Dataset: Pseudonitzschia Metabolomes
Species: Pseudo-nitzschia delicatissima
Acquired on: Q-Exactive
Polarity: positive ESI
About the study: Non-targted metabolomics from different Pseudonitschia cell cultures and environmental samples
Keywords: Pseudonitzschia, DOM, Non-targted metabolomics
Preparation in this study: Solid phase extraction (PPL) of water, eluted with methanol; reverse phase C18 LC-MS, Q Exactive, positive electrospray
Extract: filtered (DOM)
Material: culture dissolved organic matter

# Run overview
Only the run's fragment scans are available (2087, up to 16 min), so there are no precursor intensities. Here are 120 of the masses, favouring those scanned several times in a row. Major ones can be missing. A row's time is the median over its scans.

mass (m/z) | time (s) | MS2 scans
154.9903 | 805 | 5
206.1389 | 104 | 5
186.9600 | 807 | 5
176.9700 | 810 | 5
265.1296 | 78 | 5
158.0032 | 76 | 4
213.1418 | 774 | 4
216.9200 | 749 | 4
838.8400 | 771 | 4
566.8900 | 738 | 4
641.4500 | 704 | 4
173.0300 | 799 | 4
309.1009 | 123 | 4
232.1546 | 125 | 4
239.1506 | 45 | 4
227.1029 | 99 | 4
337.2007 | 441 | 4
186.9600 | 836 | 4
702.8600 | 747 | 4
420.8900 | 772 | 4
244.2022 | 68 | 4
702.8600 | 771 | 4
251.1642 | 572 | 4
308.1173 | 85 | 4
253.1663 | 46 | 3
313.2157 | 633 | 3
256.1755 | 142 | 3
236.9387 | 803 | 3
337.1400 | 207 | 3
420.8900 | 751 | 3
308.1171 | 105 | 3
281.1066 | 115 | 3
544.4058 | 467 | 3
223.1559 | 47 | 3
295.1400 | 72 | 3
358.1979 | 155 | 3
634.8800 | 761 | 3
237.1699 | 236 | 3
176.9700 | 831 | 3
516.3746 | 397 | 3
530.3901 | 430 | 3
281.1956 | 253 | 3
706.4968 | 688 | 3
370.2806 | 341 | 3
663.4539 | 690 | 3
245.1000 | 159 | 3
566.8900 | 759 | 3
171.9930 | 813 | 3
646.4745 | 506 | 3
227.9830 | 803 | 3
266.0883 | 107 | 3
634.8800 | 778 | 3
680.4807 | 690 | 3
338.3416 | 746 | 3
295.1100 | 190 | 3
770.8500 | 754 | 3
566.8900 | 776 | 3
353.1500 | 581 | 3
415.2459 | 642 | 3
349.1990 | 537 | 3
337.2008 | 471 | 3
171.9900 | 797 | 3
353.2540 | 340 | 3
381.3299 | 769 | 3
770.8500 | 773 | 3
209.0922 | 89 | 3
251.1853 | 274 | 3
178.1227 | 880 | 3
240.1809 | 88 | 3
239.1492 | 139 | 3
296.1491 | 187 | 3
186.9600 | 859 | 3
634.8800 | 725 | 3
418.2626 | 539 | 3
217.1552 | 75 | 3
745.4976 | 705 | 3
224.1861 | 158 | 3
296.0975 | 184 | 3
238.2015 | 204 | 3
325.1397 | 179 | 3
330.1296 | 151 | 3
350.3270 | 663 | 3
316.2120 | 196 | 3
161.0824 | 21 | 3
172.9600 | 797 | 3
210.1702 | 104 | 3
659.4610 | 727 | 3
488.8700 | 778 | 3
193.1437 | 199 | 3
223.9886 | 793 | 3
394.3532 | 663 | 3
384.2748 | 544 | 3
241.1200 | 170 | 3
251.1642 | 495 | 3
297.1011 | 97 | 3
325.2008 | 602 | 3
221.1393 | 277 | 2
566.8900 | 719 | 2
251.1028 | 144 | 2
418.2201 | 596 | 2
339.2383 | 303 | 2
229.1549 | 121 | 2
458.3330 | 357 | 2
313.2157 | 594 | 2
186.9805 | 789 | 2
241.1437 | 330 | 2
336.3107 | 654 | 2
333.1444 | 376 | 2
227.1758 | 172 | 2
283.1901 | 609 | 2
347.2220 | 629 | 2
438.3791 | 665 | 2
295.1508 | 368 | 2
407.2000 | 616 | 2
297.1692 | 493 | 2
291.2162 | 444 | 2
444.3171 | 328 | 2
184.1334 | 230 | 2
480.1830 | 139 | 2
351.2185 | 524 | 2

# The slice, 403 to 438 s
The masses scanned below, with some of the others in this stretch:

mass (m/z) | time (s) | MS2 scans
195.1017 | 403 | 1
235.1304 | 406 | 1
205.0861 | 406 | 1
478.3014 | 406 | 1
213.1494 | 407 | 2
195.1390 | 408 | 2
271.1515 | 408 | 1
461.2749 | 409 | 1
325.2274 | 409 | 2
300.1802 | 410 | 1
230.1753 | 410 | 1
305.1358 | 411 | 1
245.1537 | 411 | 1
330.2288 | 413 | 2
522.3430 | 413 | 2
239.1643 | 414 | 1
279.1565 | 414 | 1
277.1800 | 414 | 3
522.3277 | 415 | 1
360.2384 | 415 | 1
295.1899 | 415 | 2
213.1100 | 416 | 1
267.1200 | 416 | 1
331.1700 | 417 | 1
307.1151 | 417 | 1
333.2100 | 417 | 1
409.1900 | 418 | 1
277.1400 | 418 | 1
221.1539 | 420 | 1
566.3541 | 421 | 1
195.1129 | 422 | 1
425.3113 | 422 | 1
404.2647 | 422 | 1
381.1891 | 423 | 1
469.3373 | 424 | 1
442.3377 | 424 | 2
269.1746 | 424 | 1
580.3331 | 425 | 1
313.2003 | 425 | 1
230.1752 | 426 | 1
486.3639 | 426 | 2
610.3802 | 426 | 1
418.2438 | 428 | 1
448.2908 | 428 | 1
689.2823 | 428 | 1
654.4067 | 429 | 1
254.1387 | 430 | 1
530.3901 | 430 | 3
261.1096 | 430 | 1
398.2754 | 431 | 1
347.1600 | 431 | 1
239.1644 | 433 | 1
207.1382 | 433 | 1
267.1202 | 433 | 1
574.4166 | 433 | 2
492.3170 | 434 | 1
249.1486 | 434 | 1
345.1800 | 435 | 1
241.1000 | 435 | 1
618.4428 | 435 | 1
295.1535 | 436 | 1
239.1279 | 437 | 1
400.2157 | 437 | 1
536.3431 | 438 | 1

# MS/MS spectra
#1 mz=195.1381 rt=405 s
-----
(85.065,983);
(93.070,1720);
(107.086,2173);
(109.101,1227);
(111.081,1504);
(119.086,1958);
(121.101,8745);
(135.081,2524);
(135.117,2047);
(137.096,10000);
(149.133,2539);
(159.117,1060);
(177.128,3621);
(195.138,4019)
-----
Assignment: Ion formula C12H19O2+; adduct and structure open.

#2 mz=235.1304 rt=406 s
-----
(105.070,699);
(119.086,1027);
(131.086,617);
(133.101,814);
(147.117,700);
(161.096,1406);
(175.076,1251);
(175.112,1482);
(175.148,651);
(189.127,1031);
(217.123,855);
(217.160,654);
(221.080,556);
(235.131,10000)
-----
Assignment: C12H20NaO3+; most likely C12H20O3 as [M+Na]+. No structure assigned.

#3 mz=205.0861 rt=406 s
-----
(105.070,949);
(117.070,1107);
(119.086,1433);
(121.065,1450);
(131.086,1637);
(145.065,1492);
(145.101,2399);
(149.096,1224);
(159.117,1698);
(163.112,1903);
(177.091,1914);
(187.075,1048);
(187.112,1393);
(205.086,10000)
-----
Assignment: Ion formula C12H13O3+; adduct and structure open.

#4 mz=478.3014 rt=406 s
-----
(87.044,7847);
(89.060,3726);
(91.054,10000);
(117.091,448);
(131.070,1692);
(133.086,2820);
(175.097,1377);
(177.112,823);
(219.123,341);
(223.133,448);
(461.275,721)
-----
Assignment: Tentatively OCCOCCOCCOCCOCCOCCOCCOCCOCc1ccccc1 (C23H40O9, [M+NH4]+). Likely class: Benzene and substituted derivatives.
Candidates for C23H40O9 [M+NH4]+, with the chance of each: 63% OCCOCCOCCOCCOCCOCCOCCOCCOCc1ccccc1; 3% OCCOCCOCCOCCOCCOCCOCCOCC(O)Cc1ccccc1; 34% other

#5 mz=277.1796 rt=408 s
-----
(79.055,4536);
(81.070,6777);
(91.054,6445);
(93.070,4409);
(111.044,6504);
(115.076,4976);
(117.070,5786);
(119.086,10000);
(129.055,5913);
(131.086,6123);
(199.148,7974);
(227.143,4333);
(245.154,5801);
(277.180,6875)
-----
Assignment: Ion formula C17H25O3+; adduct and structure open.

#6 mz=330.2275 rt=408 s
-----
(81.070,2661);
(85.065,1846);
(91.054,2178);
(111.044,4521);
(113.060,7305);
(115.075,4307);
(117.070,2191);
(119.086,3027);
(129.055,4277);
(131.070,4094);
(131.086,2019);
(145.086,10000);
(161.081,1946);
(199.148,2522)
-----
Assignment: C17H32NO5+; most likely C17H28O5 as [M+NH4]+. No structure assigned.

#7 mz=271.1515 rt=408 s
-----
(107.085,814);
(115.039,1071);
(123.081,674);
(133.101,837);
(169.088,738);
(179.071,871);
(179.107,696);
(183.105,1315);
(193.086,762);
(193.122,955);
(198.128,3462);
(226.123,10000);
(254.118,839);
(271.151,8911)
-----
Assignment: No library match. Formula: undetermined. Small ions: 133.101 C10H13+, 107.085 C8H11+.

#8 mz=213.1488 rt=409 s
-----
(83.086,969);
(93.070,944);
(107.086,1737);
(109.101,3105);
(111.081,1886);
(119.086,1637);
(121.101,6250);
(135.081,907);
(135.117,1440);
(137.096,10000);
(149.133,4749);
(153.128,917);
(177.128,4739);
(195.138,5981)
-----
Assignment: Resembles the [M+H]+ spectrum of Loliolide (CC1(C)CC(O)CC2(C)OC(=O)C=C12, m/z 197.1172); the precursor differs by +CH4. So [M+H]+ of C12H20O3. The formula is firmer than the structure.

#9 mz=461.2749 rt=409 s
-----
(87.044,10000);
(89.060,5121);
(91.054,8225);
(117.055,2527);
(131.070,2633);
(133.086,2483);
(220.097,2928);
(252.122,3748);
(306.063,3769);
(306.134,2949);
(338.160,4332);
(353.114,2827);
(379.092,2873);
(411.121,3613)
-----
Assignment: Comes out with scan 4, and together they fit one molecule, C23H40O9, as [M+NH4]+ there and [M+H]+ here. The ion is then C23H41O9+.
Candidates for C23H40O9 [M+H]+, with the chance of each: 29% OCCOCCOCCOCCOCCOCCOCCOCCOCc1ccccc1; 10% OCCOCCOCCOCCOCCOCCOCCOCC(O)Cc1ccccc1; 3% COC(COCCOCCOCCOCCOCCOCCOCc1ccccc1)OC; 58% other

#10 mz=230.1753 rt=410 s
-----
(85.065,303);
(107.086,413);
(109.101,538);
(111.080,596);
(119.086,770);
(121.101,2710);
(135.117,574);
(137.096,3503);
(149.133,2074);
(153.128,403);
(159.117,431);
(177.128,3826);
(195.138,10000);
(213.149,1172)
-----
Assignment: Elutes with scan 2, and the two masses fit one molecule, C12H20O3, as [M+Na]+ there and [M+NH4]+ here. That would make the ion C12H24NO3+.

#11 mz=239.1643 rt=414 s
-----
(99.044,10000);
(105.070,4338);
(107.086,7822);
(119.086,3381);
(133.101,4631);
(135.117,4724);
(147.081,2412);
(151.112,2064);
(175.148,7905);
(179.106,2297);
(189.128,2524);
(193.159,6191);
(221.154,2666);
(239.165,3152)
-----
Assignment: C14H23O3+; most likely C14H22O3 as [M+H]+. No structure assigned.

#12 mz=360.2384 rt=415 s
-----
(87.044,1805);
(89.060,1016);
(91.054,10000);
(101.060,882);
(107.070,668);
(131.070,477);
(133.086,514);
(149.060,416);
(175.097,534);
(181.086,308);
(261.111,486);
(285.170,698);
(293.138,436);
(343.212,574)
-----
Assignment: Ion formula C18H34NO6+; adduct and structure open. Likely class: Benzene and substituted derivatives.

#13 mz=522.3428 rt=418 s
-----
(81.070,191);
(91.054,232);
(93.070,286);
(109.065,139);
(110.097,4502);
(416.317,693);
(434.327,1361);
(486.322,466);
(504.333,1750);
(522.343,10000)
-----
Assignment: Ion formula C29H48NO7+; adduct and structure open.

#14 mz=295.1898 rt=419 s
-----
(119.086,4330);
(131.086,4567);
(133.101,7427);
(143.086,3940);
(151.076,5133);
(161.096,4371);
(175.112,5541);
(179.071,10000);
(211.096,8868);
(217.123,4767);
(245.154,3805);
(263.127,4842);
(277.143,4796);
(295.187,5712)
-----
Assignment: C17H27O4+; most likely C17H26O4 as [M+H]+. No structure assigned.

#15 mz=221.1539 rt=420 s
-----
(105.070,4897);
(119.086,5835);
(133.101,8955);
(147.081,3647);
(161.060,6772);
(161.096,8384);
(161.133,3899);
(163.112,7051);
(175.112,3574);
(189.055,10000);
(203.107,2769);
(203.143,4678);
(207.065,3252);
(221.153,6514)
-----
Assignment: Ion formula C14H21O2+; adduct and structure open. This scan alone may not settle the call.

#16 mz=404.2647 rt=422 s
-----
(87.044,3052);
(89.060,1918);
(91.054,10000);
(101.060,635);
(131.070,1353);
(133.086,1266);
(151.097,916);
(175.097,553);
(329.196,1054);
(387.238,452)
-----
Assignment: C20H38NO7+; most likely C20H34O7 as [M+NH4]+. No structure assigned. Likely class: Benzene and substituted derivatives.

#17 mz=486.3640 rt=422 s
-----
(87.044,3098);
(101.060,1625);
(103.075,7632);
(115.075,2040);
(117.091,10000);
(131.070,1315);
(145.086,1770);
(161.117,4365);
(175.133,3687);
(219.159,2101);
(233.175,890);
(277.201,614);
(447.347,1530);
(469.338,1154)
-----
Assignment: C23H52NO9+; most likely C23H48O9 as [M+NH4]+. No structure assigned.

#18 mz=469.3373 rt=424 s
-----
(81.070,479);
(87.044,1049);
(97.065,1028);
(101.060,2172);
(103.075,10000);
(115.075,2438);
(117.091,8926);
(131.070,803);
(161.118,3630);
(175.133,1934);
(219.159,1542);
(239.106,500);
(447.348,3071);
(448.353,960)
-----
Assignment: Elutes with scan 17, and the two masses fit one molecule, C23H48O9, as [M+NH4]+ there and [M+H]+ here. The ion is then C23H49O9+.
Candidates for C23H48O9 [M+H]+, with the chance of each: 10% CCOCC(O)COC(C)COC(C)COC(C)COC(C)COC(C)COC(C)CO; 9% CC(O)COC(C)COC(C)COC(C)COC(C)COC(C)COC(C)COCCO (in silico); 7% CC(CO)OCC(C)OCC(C)OCC(C)OCC(C)OCC(C)OCC(C)OCCO (in silico); 74% other

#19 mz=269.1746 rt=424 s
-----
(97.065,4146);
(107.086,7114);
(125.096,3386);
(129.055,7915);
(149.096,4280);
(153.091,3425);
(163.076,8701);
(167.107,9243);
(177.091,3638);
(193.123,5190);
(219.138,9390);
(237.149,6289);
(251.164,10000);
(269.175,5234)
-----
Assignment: Ion formula C15H25O4+; adduct and structure open.

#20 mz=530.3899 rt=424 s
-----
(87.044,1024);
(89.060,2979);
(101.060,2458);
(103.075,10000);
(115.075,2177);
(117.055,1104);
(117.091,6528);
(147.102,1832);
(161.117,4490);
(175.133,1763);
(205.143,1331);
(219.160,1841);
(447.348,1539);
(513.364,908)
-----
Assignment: C25H56NO10+; most likely C25H52O10 as [M+NH4]+. No structure assigned. Likely class: Organooxygen compounds.

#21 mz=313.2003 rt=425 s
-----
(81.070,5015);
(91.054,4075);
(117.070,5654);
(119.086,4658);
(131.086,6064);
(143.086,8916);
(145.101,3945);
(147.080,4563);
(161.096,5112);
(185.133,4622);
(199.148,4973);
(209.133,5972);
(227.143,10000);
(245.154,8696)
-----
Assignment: C17H29O5+; most likely C17H28O5 as [M+H]+. No structure assigned.

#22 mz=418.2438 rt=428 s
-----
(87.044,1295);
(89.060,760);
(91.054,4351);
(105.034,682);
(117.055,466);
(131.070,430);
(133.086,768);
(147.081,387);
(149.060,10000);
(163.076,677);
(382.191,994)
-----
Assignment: C20H36NO8+; most likely C20H32O8 as [M+NH4]+. No structure assigned. Likely class: Benzene and substituted derivatives. This scan alone may not settle the call.
Candidates for C20H32O8 [M+NH4]+, with the chance of each: 21% O=C(O)CCOCCOCCOCCOCCOCCOCc1ccccc1; 12% O=C(CCOCCOCCOCCOCCOCCO)OCc1ccccc1; 67% other

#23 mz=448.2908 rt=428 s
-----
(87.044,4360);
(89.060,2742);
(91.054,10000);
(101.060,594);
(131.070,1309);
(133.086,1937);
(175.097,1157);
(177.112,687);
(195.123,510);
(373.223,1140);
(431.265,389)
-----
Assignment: C22H42NO8+; most likely C22H38O8 as [M+NH4]+. No structure assigned.
Candidates for C22H38O8 [M+NH4]+, with the chance of each: 11% OCCOCCOCCOCCOCCOCCOCCCOCc1ccccc1; 89% other

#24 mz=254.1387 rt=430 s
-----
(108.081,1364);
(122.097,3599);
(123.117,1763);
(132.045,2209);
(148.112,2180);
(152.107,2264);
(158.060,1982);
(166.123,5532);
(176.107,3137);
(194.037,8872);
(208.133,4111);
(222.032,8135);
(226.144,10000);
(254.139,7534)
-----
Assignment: Ion formula C13H20NO4+; adduct and structure open.

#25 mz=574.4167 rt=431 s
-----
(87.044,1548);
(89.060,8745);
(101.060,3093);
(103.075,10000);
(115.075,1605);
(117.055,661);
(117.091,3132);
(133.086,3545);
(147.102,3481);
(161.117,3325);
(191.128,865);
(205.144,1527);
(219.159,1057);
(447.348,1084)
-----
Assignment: C27H60NO11+; most likely C27H56O11 as [M+NH4]+. No structure assigned. Likely class: Organooxygen compounds.

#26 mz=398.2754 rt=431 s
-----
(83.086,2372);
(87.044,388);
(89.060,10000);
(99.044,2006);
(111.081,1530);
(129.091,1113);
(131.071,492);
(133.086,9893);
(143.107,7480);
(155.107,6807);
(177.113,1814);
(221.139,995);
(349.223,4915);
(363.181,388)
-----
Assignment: C18H40NO8+; most likely C18H36O8 as [M+NH4]+. No structure assigned.

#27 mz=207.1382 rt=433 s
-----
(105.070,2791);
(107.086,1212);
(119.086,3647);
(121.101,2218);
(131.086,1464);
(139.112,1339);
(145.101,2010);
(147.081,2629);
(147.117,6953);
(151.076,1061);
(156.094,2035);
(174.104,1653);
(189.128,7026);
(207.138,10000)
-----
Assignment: Ion formula C13H19O2+; adduct and structure open.

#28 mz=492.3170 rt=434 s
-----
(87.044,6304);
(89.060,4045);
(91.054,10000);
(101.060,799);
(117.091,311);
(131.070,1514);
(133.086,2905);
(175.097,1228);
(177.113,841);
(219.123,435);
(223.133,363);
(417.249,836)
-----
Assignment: C24H46NO9+; most likely C24H42O9 as [M+NH4]+. No structure assigned. Likely class: Benzene and substituted derivatives.

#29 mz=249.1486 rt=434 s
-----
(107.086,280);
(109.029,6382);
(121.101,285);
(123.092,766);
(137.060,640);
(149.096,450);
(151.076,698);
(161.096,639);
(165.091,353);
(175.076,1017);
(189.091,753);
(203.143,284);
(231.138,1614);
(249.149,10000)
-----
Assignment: Ion formula C15H21O3+; adduct and structure open.

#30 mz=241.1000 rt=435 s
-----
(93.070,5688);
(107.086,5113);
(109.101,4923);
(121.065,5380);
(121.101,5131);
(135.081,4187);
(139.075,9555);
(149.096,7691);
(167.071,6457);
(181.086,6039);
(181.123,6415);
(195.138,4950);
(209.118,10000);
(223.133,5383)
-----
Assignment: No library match. Formula: undetermined. Small ions: 149.096 C10H13O+, 121.101 C9H13+, 121.065 C8H9O+, 107.086 C8H11+, 93.070 C7H9+.

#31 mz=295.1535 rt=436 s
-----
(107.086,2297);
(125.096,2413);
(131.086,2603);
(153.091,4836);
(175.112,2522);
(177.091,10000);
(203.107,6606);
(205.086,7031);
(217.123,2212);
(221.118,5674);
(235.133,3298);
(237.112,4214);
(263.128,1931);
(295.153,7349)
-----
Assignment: Ion formula C16H23O5+; adduct and structure open.

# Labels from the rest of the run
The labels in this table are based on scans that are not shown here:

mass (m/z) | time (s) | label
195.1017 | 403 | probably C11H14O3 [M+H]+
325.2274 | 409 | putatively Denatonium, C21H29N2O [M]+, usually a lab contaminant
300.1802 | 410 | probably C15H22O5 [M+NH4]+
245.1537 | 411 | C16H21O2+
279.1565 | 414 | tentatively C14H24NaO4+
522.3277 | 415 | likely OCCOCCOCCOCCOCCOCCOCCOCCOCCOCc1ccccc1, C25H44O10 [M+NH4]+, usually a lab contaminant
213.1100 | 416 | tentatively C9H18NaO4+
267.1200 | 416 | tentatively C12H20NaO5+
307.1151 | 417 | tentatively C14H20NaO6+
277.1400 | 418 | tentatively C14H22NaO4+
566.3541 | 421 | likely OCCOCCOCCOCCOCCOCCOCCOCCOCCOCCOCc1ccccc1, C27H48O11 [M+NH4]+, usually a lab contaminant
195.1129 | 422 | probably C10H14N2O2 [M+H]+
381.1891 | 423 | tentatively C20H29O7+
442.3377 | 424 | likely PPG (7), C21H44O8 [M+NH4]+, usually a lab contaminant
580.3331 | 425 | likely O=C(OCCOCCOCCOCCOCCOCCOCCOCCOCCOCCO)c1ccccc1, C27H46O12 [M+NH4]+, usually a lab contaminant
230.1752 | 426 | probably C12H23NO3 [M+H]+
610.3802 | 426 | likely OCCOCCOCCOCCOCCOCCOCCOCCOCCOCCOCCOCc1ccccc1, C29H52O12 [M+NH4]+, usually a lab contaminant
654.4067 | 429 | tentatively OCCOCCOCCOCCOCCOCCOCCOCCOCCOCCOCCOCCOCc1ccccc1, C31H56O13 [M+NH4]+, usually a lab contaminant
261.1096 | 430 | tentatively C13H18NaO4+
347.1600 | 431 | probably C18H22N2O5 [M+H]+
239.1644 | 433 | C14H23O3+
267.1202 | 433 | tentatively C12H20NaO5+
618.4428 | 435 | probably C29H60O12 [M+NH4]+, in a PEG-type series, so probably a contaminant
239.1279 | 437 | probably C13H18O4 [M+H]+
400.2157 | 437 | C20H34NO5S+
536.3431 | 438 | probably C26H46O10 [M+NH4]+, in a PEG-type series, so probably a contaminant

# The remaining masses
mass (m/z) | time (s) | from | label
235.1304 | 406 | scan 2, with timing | probably [M+Na]+ of the molecule that gives 213.1494 (C12H20O3)
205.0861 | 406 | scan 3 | C12H13O3+
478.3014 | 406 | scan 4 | tentatively OCCOCCOCCOCCOCCOCCOCCOCCOCc1ccccc1, C23H40O9 [M+NH4]+, usually a lab contaminant
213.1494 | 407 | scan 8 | probably C12H20O3 [M+H]+
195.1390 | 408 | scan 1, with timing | probably [M+H-H2O]+ of the molecule that gives 213.1494 (C12H20O3)
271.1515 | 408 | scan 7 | no label
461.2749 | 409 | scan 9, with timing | probably [M+H]+ of the molecule that gives 478.3014 (tentatively OCCOCCOCCOCCOCCOCCOCCOCCOCc1ccccc1), usually a lab contaminant
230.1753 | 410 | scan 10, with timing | probably [M+NH4]+ of the molecule that gives 213.1494 (C12H20O3)
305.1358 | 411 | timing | probably [M+Na]+ of the molecule that gives 300.1802 (C15H22O5)
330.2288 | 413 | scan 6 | probably C17H28O5 [M+NH4]+
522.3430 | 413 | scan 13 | C29H48NO7+
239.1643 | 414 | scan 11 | probably C14H22O3 [M+H]+
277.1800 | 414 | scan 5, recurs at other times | C17H25O3+ (perhaps background, or a peak's tail)
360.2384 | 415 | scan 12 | C18H34NO6+, in a PEG-type series, so probably a contaminant
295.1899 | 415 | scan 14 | probably C17H26O4 [M+H]+
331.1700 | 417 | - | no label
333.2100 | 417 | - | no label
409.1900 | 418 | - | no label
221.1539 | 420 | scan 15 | probably C14H21O2+
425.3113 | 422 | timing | probably [M+H]+ of the molecule that gives 442.3377 (likely PPG (7)), usually a lab contaminant
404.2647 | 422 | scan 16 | probably C20H34O7 [M+NH4]+, in a PEG-type series, so probably a contaminant
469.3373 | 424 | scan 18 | probably C23H48O9 [M+H]+
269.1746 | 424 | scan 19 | C15H25O4+
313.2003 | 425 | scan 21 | probably C17H28O5 [M+H]+
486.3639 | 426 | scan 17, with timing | probably [M+NH4]+ of the molecule that gives 469.3373 (C23H48O9)
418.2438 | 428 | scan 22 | probably C20H32O8 [M+NH4]+
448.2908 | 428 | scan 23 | probably C22H38O8 [M+NH4]+, in a PEG-type series, so probably a contaminant
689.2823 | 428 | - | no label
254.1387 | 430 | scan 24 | C13H20NO4+
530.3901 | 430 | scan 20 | probably C25H52O10 [M+NH4]+, in a PEG-type series, so probably a contaminant
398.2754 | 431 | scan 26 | probably C18H36O8 [M+NH4]+
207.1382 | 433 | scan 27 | C13H19O2+
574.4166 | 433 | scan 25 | probably C27H56O11 [M+NH4]+, in a PEG-type series, so probably a contaminant
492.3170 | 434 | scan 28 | probably C24H42O9 [M+NH4]+, in a PEG-type series, so probably a contaminant
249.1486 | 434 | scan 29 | C15H21O3+
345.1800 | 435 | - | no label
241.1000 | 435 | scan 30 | no label
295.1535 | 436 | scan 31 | C16H23O5+

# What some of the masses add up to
- At 406 s, 2 masses probably come from one molecule, tentatively OCCOCCOCCOCCOCCOCCOCCOCCOCc1ccccc1 (C23H40O9), usually a lab contaminant: 478.3014 [M+NH4]+ and 461.2749 [M+H]+.
- At 407 s, 4 masses probably come from one molecule, C12H20O3: 213.1494 [M+H]+, 235.1304 [M+Na]+, 230.1753 [M+NH4]+ and 195.1390 [M+H-H2O]+.
- At 410 s, 2 masses probably come from one molecule, C15H22O5: 300.1802 [M+NH4]+ and 305.1358 [M+Na]+.
- At 424 s, 2 masses probably come from one molecule, C23H48O9: 469.3373 [M+H]+ and 486.3639 [M+NH4]+.
- At 424 s, 2 masses probably come from one molecule, likely PPG (7) (C21H44O8), usually a lab contaminant: 442.3377 [M+NH4]+ and 425.3113 [M+H]+.